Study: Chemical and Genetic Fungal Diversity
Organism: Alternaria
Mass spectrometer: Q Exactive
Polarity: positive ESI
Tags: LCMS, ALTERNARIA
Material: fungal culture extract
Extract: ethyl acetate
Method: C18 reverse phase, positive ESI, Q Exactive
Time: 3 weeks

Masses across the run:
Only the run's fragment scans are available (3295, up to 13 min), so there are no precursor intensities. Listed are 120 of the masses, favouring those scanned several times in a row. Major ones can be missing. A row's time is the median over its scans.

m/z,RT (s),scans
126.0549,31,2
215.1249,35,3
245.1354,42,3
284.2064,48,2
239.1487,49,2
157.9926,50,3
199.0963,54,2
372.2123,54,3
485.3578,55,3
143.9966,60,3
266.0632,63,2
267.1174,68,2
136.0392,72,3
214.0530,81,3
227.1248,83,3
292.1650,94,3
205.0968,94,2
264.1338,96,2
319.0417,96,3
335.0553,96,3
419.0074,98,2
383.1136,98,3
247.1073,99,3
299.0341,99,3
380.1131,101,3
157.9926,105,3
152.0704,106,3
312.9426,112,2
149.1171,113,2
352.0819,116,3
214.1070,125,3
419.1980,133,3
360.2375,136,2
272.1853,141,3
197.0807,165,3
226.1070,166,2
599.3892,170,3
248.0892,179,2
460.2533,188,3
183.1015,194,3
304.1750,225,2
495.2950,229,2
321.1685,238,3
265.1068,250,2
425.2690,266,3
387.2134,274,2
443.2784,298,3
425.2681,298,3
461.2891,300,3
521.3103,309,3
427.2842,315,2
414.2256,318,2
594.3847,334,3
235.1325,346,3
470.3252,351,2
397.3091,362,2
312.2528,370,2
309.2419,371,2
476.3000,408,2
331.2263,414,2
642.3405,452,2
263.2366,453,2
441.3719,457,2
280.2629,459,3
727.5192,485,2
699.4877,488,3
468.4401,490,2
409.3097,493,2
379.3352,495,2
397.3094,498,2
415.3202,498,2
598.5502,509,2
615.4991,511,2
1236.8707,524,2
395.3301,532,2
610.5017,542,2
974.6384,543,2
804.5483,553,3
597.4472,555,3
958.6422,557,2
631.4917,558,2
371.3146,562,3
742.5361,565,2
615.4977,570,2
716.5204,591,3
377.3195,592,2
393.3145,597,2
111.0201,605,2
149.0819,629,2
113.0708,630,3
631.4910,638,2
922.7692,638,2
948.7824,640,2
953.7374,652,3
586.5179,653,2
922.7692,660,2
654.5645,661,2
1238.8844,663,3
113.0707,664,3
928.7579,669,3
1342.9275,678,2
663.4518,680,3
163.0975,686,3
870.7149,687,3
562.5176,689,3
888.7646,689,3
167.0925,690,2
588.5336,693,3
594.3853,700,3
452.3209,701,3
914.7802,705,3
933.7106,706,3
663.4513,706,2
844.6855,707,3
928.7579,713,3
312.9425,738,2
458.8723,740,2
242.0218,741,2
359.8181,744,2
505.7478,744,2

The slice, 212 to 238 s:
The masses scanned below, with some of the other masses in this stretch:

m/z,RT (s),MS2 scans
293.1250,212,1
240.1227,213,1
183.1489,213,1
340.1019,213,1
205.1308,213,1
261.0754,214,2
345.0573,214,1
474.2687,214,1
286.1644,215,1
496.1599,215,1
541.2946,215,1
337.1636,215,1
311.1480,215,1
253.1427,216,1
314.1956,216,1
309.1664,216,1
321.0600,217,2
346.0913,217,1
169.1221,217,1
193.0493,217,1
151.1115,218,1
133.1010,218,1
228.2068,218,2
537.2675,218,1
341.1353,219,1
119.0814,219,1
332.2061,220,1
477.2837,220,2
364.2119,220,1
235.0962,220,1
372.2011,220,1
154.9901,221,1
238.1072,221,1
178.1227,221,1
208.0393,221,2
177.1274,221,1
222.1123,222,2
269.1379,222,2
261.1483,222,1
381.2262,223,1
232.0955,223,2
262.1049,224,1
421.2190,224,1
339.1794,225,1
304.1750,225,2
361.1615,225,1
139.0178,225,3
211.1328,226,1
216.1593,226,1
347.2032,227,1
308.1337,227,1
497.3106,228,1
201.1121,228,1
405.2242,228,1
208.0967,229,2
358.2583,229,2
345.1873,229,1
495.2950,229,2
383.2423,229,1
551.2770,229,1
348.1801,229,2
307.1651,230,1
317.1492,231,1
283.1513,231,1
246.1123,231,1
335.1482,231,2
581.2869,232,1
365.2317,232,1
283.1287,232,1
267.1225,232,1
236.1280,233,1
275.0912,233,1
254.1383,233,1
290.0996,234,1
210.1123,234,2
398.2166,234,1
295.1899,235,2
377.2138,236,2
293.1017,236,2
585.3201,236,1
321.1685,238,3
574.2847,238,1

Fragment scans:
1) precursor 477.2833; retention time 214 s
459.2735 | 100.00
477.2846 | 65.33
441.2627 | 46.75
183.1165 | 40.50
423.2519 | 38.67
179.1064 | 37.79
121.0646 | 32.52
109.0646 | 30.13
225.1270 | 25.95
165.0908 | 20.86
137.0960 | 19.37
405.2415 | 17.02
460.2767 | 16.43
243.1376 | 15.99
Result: C27H41O7+; most likely C27H40O7 as [M+H]+. No structure assigned. (p = 0.72).
Peak formulas, by exact mass:
  477.2846 precursor
  459.2735 C27H39O6+ loss of H2O
  441.2627 C27H37O5+ loss of 2 H2O
  423.2519 C27H35O4+ loss of 3 H2O
  405.2415 C27H33O3+
  243.1376 C16H19O2+
  225.1270 C16H17O+
  183.1165 C14H15+
  179.1064 C11H15O2+
  165.0908 C10H13O2+
  137.0960 C9H13O+
  121.0646 C8H9O+
  109.0646 C7H9O+

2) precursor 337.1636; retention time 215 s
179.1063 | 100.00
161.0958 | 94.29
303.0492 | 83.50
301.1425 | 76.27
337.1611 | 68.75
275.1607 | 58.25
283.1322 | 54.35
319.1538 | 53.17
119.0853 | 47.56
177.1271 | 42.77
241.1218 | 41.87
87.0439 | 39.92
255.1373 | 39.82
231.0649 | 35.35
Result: Mass differences fit H2O to 319.1538, 2 H2O to 301.1425, 3 H2O to 283.1322. Fragments with one fitting formula: 119.0853 C9H11+, 87.0439 C4H7O2+.

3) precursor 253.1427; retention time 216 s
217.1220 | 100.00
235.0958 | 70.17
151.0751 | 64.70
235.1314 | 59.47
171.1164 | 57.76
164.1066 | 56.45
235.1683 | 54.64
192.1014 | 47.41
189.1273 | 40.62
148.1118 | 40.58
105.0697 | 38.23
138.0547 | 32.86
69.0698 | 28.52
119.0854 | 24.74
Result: The ion is C14H21O4+. (p = 0.98).
Peak formulas, by exact mass:
  217.1220 C14H17O2+ loss of 2 H2O
  189.1273 C13H17O+ loss of CH2O2 + H2O
  171.1164 C13H15+
  151.0751 C9H11O2+
  119.0854 C9H11+
  105.0697 C8H9+
  69.0698 C5H9+

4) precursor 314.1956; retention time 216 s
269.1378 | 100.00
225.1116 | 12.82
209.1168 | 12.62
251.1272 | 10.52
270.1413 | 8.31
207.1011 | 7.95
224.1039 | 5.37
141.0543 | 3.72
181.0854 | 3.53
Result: The ion is C16H28NO5+. (p = 0.96).
Peak formulas, by exact mass:
  269.1378 C14H21O5+ loss of C2H7N
  251.1272 C14H19O4+
  225.1116 C12H17O4+ loss of C4H11NO
  209.1168 C12H17O3+

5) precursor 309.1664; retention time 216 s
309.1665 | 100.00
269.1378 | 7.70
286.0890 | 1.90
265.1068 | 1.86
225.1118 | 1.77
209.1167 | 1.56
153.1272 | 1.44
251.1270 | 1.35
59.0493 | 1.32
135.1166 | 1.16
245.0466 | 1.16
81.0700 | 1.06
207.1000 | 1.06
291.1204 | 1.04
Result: Ion formula probably C15H26NaO5+. Another ion of the same compound would help confirm this.

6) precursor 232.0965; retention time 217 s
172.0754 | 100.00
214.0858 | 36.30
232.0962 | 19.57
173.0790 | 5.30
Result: C13H14NO3+; most likely C13H13NO3 as [M+H]+. No structure assigned. (p = 0.84).
Peak formulas, by exact mass:
  232.0962 precursor
  214.0858 C13H12NO2+ loss of H2O
  172.0754 C11H10NO+ loss of C2H4O2

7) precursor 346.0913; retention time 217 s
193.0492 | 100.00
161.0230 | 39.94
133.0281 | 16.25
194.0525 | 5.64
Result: The ion is C17H16NO7+. (p = 1.00).
Peak formulas, by exact mass:
  193.0492 C10H9O4+
  161.0230 C9H5O3+
  133.0281 C8H5O2+

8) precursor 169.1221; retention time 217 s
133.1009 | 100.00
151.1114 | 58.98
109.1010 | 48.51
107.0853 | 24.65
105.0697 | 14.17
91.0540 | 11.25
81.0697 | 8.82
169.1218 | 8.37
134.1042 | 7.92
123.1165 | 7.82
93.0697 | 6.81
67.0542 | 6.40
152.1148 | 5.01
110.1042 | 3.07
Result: The ion is C10H17O2+. (p = 1.00). Class: Lactones.
Peak formulas, by exact mass:
  169.1218 precursor
  151.1114 C10H15O+ loss of H2O
  133.1009 C10H13+ loss of 2 H2O
  123.1165 C9H15+ loss of CH2O2
  109.1010 C8H13+ loss of C2H4O2
  107.0853 C8H11+ loss of C2H6O2
  105.0697 C8H9+
  93.0697 C7H9+ loss of C3H8O2
  91.0540 C7H7+
  81.0697 C6H9+ loss of C4H8O2
  67.0542 C5H7+

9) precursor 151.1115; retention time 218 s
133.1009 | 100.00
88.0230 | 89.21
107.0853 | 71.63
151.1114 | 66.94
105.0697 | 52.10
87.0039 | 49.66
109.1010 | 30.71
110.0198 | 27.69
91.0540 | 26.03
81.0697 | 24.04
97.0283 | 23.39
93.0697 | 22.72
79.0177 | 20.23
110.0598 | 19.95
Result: The ion is C10H15O+. (p = 1.00).
Peak formulas, by exact mass:
  151.1114 precursor
  133.1009 C10H13+ loss of H2O
  109.1010 C8H13+ loss of C2H2O
  107.0853 C8H11+ loss of C2H4O
  105.0697 C8H9+ loss of C2H6O
  93.0697 C7H9+ loss of C3H6O
  91.0540 C7H7+ loss of C3H8O
  81.0697 C6H9+ loss of C4H6O
  79.0177 C5H3O+ loss of C5H12

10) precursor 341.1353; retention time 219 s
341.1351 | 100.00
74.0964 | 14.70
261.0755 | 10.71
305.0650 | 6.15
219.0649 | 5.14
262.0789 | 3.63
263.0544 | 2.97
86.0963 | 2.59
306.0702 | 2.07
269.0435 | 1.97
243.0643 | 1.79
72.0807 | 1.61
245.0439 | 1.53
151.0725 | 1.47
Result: Fragments with one fitting formula: 86.0963 C5H12N+, 74.0964 C4H12N+, 72.0807 C4H10N+. Possible markers: 86.0963 (leucine or isoleucine immonium).

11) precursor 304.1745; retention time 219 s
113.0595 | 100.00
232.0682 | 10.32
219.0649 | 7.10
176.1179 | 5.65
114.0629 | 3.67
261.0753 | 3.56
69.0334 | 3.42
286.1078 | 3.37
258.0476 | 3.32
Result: Tentatively C=C(C)C(=O)OCCOCCOCCOC(=O)C(=C)C (C14H22O6, [M+NH4]+). (p = 0.64). Class: Carboxylic acids and derivatives.
Chance of each structure for C14H22O6 [M+NH4]+:
  C=C(C)C(=O)OCCOCCOCCOC(=O)C(=C)C, p=0.64
  CC=CC(=O)OCCOCCOCCOC(=O)C=CC, p=0.03
  not listed, p=0.33
Peak formulas, by exact mass:
  113.0595 C6H9O2+

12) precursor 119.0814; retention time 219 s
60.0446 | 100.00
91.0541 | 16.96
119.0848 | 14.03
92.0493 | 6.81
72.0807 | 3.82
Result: The ion is C4H11N2O2+. (p = 1.00).
Peak formulas, by exact mass:
  60.0446 C2H6NO+ loss of C2H5NO

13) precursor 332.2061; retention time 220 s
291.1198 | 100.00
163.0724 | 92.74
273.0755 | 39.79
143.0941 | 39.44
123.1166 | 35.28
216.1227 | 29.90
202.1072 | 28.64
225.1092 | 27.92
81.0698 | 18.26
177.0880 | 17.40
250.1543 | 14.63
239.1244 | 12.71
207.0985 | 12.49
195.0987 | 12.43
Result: Ion formula probably C16H30NO6+. Another ion of the same compound would help confirm this.

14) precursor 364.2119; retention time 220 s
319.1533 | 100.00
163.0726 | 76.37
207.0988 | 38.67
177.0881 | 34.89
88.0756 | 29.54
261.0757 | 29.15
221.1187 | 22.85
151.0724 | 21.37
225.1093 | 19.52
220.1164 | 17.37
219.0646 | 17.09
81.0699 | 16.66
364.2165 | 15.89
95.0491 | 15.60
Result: Ion formula probably C20H30NO5+.

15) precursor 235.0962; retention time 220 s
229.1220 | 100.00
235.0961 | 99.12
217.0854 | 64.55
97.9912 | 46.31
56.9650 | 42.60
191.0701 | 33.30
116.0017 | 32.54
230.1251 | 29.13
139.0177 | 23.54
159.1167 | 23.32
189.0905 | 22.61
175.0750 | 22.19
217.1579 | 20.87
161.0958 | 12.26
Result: The ion is C13H15O4+.

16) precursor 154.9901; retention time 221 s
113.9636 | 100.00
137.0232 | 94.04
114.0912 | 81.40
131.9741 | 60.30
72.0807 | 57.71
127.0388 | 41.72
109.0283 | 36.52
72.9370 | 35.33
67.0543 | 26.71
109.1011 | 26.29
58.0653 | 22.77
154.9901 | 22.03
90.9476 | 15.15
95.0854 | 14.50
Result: Reads as iron adduct ion (FeC4H7N2O+). (p = 0.93)

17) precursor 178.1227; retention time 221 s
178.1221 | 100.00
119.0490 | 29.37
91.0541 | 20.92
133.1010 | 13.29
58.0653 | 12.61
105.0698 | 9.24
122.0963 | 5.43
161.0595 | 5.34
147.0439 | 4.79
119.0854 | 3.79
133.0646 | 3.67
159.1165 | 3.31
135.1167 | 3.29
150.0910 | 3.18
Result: The ion is C11H16NO+. (p = 1.00).
Chance of each structure for C11H16NO [M]+:
  (2-formylphenyl)methyl-trimethylazanium, C[N+](C)(C)Cc1ccccc1C=O, p=0.16
  trimethyl(phenacyl)azanium, C[N+](C)(C)CC(=O)c1ccccc1, p=0.09
  (3-formylphenyl)methyl-trimethylazanium, C[N+](C)(C)Cc1cccc(C=O)c1, p=0.06
  not listed, p=0.69
Peak formulas, by exact mass:
  178.1221 precursor
  150.0910 C9H12NO+ loss of C2H4
  135.1167 C10H15+ loss of HNCO
  133.1010 C10H13+ loss of CH3NO
  133.0646 C9H9O+ loss of C2H7N
  122.0963 C8H12N+ loss of C3H4O
  119.0854 C9H11+ loss of C2H5NO
  119.0490 C8H7O+ loss of C3H9N
  105.0698 C8H9+ loss of C3H7NO
  91.0541 C7H7+ loss of C4H9NO
  58.0653 C3H8N+

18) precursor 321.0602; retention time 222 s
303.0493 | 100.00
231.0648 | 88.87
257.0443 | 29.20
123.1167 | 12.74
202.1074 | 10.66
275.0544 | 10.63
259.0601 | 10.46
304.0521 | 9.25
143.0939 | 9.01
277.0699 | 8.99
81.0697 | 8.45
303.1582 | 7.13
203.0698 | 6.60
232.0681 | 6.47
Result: C15H13O8+; most likely C15H12O8 as [M+H]+. No structure assigned. (p = 0.95). Class: Benzene and substituted derivatives.
Peak formulas, by exact mass:
  303.0493 C15H11O7+ loss of H2O
  277.0699 C14H13O6+ loss of CO2
  275.0544 C14H11O6+ loss of CH2O2
  259.0601 C14H11O5+ loss of CH2O3
  257.0443 C14H9O5+ loss of CH2O2 + H2O
  231.0648 C13H11O4+ loss of C2H2O4
  203.0698 C12H11O3+

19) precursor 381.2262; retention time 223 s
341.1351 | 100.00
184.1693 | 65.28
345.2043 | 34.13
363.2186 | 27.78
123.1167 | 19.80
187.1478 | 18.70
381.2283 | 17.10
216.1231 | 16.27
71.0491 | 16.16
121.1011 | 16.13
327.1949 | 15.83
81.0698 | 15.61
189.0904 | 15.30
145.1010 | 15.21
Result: Ion formula probably C21H33O6+.

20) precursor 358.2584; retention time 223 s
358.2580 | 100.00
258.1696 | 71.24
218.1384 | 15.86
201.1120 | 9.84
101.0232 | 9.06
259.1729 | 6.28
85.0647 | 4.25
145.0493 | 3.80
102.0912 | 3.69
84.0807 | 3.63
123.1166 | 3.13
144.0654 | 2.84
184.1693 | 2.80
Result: C19H36NO5+; most likely C19H35NO5 as [M+H]+. No structure assigned. (p = 0.99).
Chance of each structure for C19H35NO5 [M+H]+:
  CCCCOC(=O)CCC(=O)OCCN1C(C)(C)CC(O)CC1(C)C (in silico), p=0.20
  CC(C)COC(=O)CCC(=O)OCCN1C(C)(C)CC(O)CC1(C)C (in silico), p=0.03
  not listed, p=0.77
Peak formulas, by exact mass:
  358.2580 precursor
  258.1696 C13H24NO4+
  218.1384 C10H20NO4+
  201.1120 C10H17O4+
  145.0493 C6H9O4+
  123.1166 C9H15+
  102.0912 C5H12NO+
  101.0232 C4H5O3+
  85.0647 C5H9O+
  84.0807 C5H10N+

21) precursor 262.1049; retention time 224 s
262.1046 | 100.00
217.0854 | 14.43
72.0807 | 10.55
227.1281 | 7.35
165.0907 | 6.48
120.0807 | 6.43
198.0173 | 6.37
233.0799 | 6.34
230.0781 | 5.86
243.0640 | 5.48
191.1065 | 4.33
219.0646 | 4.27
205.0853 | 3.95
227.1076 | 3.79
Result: Ion formula probably C12H17NNaO4+. A better scan would help confirm this. (p = 0.73).
Chance of each structure for C12H17NO4 [M+Na]+:
  Dihydroisoflavipucine, Cc1cc2c(c(=O)[nH]1)OC(C(O)CC(C)C)O2, p=0.12
  not listed, p=0.88
Peak formulas, by exact mass:
  262.1046 precursor
  230.0781 C11H13NNaO3+ loss of CH4O
  205.0853 C12H13O3+
  191.1065 C12H15O2+ loss of H2NNaO2
  165.0907 C10H13O2+ loss of C2H4NNaO2
  120.0807 C8H10N+
  72.0807 C4H10N+

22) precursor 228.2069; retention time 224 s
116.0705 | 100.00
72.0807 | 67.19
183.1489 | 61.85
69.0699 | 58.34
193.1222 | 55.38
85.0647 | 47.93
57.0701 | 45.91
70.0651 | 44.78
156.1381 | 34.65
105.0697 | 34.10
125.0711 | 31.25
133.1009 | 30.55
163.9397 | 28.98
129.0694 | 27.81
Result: Ion formula probably C12H26N3O+. A better scan would help confirm this. (p = 0.85).
Peak formulas, by exact mass:
  183.1489 C10H19N2O+ loss of C2H7N
  156.1381 C9H18NO+ loss of C3H8N2
  125.0711 C6H9N2O+
  105.0697 C8H9+
  85.0647 C5H9O+
  72.0807 C4H10N+
  70.0651 C4H8N+
  69.0699 C5H9+
  57.0701 C4H9+

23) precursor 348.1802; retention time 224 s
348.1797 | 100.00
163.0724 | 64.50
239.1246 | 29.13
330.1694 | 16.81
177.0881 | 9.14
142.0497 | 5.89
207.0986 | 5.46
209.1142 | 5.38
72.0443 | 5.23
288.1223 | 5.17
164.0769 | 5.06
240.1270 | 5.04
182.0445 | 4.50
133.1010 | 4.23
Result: C19H26NO5+; most likely C19H25NO5 as [M+H]+. No structure assigned.

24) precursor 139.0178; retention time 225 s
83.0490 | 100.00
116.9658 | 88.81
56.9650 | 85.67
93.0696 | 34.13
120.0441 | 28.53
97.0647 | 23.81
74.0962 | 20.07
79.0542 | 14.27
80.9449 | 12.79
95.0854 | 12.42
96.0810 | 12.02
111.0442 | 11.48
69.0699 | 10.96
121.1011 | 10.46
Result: No annotation.

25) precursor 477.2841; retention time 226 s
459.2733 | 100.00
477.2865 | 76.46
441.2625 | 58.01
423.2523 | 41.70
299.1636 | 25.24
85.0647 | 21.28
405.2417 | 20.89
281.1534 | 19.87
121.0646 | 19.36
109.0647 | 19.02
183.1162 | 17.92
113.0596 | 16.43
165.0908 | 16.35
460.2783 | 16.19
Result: The ion is C27H41O7+. (p = 0.99).
Peak formulas, by exact mass:
  477.2865 precursor
  459.2733 C27H39O6+ loss of H2O
  441.2625 C27H37O5+ loss of 2 H2O
  423.2523 C27H35O4+ loss of 3 H2O
  405.2417 C27H33O3+
  299.1636 C19H23O3+
  183.1162 C14H15+
  165.0908 C10H13O2+
  121.0646 C8H9O+
  113.0596 C6H9O2+
  109.0647 C7H9O+
  85.0647 C5H9O+

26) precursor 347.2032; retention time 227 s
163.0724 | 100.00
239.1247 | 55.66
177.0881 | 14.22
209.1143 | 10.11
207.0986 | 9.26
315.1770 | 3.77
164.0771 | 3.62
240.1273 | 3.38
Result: Tentatively COCNc1nc(N(COC)COC)nc(N(COC)COC)n1 (C13H26N6O5, [M+H]+). (p = 0.69). Class: Triazines.
Chance of each structure for C13H26N6O5 [M+H]+:
  COCNc1nc(N(COC)COC)nc(N(COC)COC)n1, p=0.69
  not listed, p=0.31
Peak formulas, by exact mass:
  177.0881 C7H9N6+
  163.0724 C6H7N6+

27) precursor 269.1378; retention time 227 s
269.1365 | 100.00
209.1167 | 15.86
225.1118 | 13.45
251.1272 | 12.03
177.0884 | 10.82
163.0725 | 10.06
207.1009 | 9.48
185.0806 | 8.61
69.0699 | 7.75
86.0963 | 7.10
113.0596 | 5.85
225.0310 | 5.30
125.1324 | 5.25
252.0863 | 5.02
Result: Mass differences fit H2O to 251.1272, C2H4O2 to 209.1167. Fragments with one fitting formula: 125.1324 C9H17+, 113.0596 C6H9O2+, 86.0963 C5H12N+, 69.0699 C5H9+. Possible markers: 86.0963 (leucine or isoleucine immonium).

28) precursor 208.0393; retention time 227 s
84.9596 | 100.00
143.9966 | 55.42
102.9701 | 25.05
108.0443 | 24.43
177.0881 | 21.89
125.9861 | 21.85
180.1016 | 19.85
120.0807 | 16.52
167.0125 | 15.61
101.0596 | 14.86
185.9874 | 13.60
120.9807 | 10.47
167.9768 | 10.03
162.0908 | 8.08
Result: Reads as calcium adduct ion (CaC7H10N3O2+). (p = 0.63)

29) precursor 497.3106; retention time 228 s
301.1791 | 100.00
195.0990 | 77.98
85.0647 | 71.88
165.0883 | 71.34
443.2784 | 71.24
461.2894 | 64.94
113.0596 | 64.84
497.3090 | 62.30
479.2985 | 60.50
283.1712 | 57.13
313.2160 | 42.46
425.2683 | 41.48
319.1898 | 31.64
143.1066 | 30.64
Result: C27H45O8+; most likely C27H44O8 as [M+H]+. No structure assigned. (p = 0.82).
Peak formulas, by exact mass:
  497.3090 precursor
  479.2985 C27H43O7+ loss of H2O
  461.2894 C27H41O6+ loss of 2 H2O
  443.2784 C27H39O5+ loss of 3 H2O
  425.2683 C27H37O4+
  319.1898 C19H27O4+
  143.1066 C8H15O2+
  113.0596 C6H9O2+
  85.0647 C5H9O+

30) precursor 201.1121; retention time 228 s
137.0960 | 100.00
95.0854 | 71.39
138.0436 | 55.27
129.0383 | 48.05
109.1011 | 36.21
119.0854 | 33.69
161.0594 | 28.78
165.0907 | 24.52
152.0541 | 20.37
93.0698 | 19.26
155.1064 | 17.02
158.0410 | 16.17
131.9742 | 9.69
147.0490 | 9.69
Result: C10H17O4+; most likely C10H16O4 as [M+H]+. No structure assigned. (p = 0.83).
Peak formulas, by exact mass:
  165.0907 C10H13O2+ loss of 2 H2O
  155.1064 C9H15O2+ loss of CH2O2
  137.0960 C9H13O+ loss of CH2O2 + H2O
  119.0854 C9H11+
  109.1011 C8H13+ loss of C2H4O4
  95.0854 C7H11+
  93.0698 C7H9+

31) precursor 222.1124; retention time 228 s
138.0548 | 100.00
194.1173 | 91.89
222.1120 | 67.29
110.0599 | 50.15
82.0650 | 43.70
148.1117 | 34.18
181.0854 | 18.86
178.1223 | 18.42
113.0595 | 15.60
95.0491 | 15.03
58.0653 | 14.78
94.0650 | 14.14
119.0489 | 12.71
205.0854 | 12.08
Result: The ion is C12H16NO3+. (p = 0.99).
Peak formulas, by exact mass:
  222.1120 precursor
  205.0854 C12H13O3+ loss of NH3
  194.1173 C11H16NO2+ loss of CO
  181.0854 C10H13O3+ loss of C2H3N
  178.1223 C11H16NO+ loss of CO2
  148.1117 C10H14N+ loss of C2H2O3
  138.0548 C7H8NO2+ loss of C5H8O
  119.0489 C8H7O+
  113.0595 C6H9O2+
  110.0599 C6H8NO+
  95.0491 C6H7O+
  94.0650 C6H8N+
  82.0650 C5H8N+
  58.0653 C3H8N+

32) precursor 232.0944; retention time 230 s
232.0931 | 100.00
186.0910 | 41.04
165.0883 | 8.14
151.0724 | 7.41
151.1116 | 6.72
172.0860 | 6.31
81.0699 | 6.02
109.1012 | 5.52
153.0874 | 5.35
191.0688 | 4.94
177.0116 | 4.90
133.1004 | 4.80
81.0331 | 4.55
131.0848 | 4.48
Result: The ion is C11H15NNaO3+. Another ion of the same compound would help confirm this.

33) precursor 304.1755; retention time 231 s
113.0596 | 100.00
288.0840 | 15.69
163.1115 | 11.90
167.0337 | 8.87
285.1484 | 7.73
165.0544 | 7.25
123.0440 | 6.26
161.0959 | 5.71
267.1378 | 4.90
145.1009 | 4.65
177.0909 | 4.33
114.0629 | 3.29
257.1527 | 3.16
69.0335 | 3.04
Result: Ion formula probably C14H26NO6+. A better scan would help confirm this. (p = 0.72).
Chance of each structure for C14H22O6 [M+NH4]+:
  C=C(C)C(=O)OCCOCCOCCOC(=O)C(=C)C, p=0.30
  not listed, p=0.70
Peak formulas, by exact mass:
  177.0909 C11H13O2+
  167.0337 C8H7O4+
  165.0544 C9H9O3+
  163.1115 C11H15O+
  161.0959 C11H13O+
  145.1009 C11H13+
  123.0440 C7H7O2+
  113.0596 C6H9O2+

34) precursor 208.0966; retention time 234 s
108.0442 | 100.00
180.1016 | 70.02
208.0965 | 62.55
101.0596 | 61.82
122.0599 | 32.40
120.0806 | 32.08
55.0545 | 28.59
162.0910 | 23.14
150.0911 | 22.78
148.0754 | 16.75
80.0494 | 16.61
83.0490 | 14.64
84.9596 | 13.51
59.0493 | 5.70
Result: The ion is C11H14NO3+. (p = 0.99).
Peak formulas, by exact mass:
  208.0965 precursor
  180.1016 C10H14NO2+ loss of CO
  162.0910 C10H12NO+ loss of CH2O2
  150.0911 C9H12NO+ loss of C2H2O2
  148.0754 C9H10NO+ loss of C2H4O2
  122.0599 C7H8NO+ loss of C4H6O2
  120.0806 C8H10N+ loss of C3H4O3
  108.0442 C6H6NO+
  101.0596 C5H9O2+
  83.0490 C5H7O+
  80.0494 C5H6N+
  59.0493 C3H7O+
  55.0545 C4H7+

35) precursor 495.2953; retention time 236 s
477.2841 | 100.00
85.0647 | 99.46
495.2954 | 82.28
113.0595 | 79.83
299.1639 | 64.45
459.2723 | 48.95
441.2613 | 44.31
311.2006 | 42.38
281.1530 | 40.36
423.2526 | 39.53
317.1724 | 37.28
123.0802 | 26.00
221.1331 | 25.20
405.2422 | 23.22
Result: C27H43O8+; most likely C27H42O8 as [M+H]+. No structure assigned. (p = 0.91).
Peak formulas, by exact mass:
  495.2954 precursor
  477.2841 C27H41O7+ loss of H2O
  459.2723 C27H39O6+ loss of 2 H2O
  423.2526 C27H35O4+
  405.2422 C27H33O3+
  221.1331 C17H17+
  123.0802 C8H11O+
  113.0595 C6H9O2+
  85.0647 C5H9O+

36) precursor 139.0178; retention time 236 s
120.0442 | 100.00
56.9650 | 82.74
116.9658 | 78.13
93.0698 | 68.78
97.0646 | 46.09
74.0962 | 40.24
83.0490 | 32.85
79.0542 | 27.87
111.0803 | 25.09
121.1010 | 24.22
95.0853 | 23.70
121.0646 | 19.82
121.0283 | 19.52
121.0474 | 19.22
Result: Reads as calcium adduct ion (CaC4H7N2O+). A better scan would help confirm this. (p = 0.77)

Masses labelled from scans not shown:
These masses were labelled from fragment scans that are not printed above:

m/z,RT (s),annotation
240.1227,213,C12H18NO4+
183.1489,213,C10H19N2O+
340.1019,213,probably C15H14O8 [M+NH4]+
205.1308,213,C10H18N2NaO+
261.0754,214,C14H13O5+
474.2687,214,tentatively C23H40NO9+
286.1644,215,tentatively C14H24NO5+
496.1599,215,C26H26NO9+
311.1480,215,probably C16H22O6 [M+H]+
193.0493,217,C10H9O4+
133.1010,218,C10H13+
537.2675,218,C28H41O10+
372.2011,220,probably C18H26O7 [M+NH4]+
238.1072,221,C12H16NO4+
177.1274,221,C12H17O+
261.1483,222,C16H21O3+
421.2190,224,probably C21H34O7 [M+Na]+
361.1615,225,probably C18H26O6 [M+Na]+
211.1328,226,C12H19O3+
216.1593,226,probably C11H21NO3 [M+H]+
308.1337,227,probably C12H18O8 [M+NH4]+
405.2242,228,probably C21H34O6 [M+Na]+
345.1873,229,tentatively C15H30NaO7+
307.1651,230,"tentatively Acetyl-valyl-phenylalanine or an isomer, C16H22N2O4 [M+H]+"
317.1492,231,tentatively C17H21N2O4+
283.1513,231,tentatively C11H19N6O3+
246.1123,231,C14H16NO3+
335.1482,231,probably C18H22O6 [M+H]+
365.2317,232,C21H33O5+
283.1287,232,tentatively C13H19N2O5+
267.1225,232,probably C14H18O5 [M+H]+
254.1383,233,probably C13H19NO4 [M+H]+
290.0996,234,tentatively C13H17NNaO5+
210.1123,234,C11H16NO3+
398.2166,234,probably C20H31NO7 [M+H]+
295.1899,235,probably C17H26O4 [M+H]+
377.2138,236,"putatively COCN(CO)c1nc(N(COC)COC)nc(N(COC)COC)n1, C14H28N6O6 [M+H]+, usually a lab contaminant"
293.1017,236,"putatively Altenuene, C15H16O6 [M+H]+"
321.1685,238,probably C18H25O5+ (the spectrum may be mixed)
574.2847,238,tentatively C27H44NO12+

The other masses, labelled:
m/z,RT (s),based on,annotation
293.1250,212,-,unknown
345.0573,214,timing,probably [M+Na]+ of the molecule that gives 340.1019 (C15H14O8)
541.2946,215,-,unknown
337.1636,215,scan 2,unknown
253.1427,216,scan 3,C14H21O4+
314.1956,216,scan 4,C16H28NO5+
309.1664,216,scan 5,tentatively C15H26NaO5+
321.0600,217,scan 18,probably C15H12O8 [M+H]+
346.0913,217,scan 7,C17H16NO7+
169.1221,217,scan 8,C10H17O2+
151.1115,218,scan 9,C10H15O+
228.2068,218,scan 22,tentatively C12H26N3O+
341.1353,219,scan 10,unknown
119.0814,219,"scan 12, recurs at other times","C4H11N2O2+ (perhaps background, or a peak's tail)"
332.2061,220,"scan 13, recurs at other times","tentatively C16H30NO6+ (perhaps background, or a peak's tail)"
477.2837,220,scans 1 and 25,probably C27H40O7 [M+H]+
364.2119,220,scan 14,tentatively C20H30NO5+
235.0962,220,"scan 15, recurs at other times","probably C13H15O4+ (perhaps background, or a peak's tail)"
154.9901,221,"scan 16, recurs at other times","probably an iron adduct ion (perhaps background, or a peak's tail)"
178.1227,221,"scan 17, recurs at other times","C11H16NO+ (perhaps background, or a peak's tail)"
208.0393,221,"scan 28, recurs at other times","probably a calcium adduct ion (perhaps background, or a peak's tail)"
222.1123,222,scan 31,C12H16NO3+
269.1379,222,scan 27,unknown
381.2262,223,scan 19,tentatively C21H33O6+
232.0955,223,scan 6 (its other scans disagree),probably C13H13NO3 [M+H]+
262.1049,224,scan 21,tentatively C12H17NNaO4+
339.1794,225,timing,probably [M+H]+ of the molecule that gives 361.1615 (C18H26O6)
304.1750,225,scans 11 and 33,"tentatively C=C(C)C(=O)OCCOCCOCCOC(=O)C(=C)C, C14H22O6 [M+NH4]+, usually a lab contaminant"
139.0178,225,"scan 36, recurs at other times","probably a calcium adduct ion (perhaps background, or a peak's tail)"
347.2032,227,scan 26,"tentatively COCNc1nc(N(COC)COC)nc(N(COC)COC)n1, C13H26N6O5 [M+H]+, usually a lab contaminant"
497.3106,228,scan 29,probably C27H44O8 [M+H]+
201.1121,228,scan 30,probably C10H16O4 [M+H]+
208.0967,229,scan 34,C11H14NO3+
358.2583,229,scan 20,probably C19H35NO5 [M+H]+
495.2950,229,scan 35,probably C27H42O8 [M+H]+
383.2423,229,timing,probably [M+H]+ of the molecule that gives 405.2242 (C21H34O6)
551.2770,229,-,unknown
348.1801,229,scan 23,probably C19H25NO5 [M+H]+
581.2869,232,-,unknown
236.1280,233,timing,probably [M+H-H2O]+ of the molecule that gives 254.1383 (C13H19NO4)
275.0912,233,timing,probably [M+H-H2O]+ of the molecule that gives 293.1017 (putatively Altenuene)
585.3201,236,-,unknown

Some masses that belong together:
- At 213 s, 2 masses probably come from one molecule, C15H14O8: 340.1019 [M+NH4]+ and 345.0573 [M+Na]+.
- At 225 s, 2 masses probably come from one molecule, C18H26O6: 361.1615 [M+Na]+ and 339.1794 [M+H]+.
- At 228 s, 2 masses probably come from one molecule, C21H34O6: 405.2242 [M+Na]+ and 383.2423 [M+H]+.
- At 233 s, 2 masses probably come from one molecule, C13H19NO4: 254.1383 [M+H]+ and 236.1280 [M+H-H2O]+.
- At 236 s, 2 masses probably come from one molecule, putatively Altenuene (C15H16O6): 293.1017 [M+H]+ and 275.0912 [M+H-H2O]+.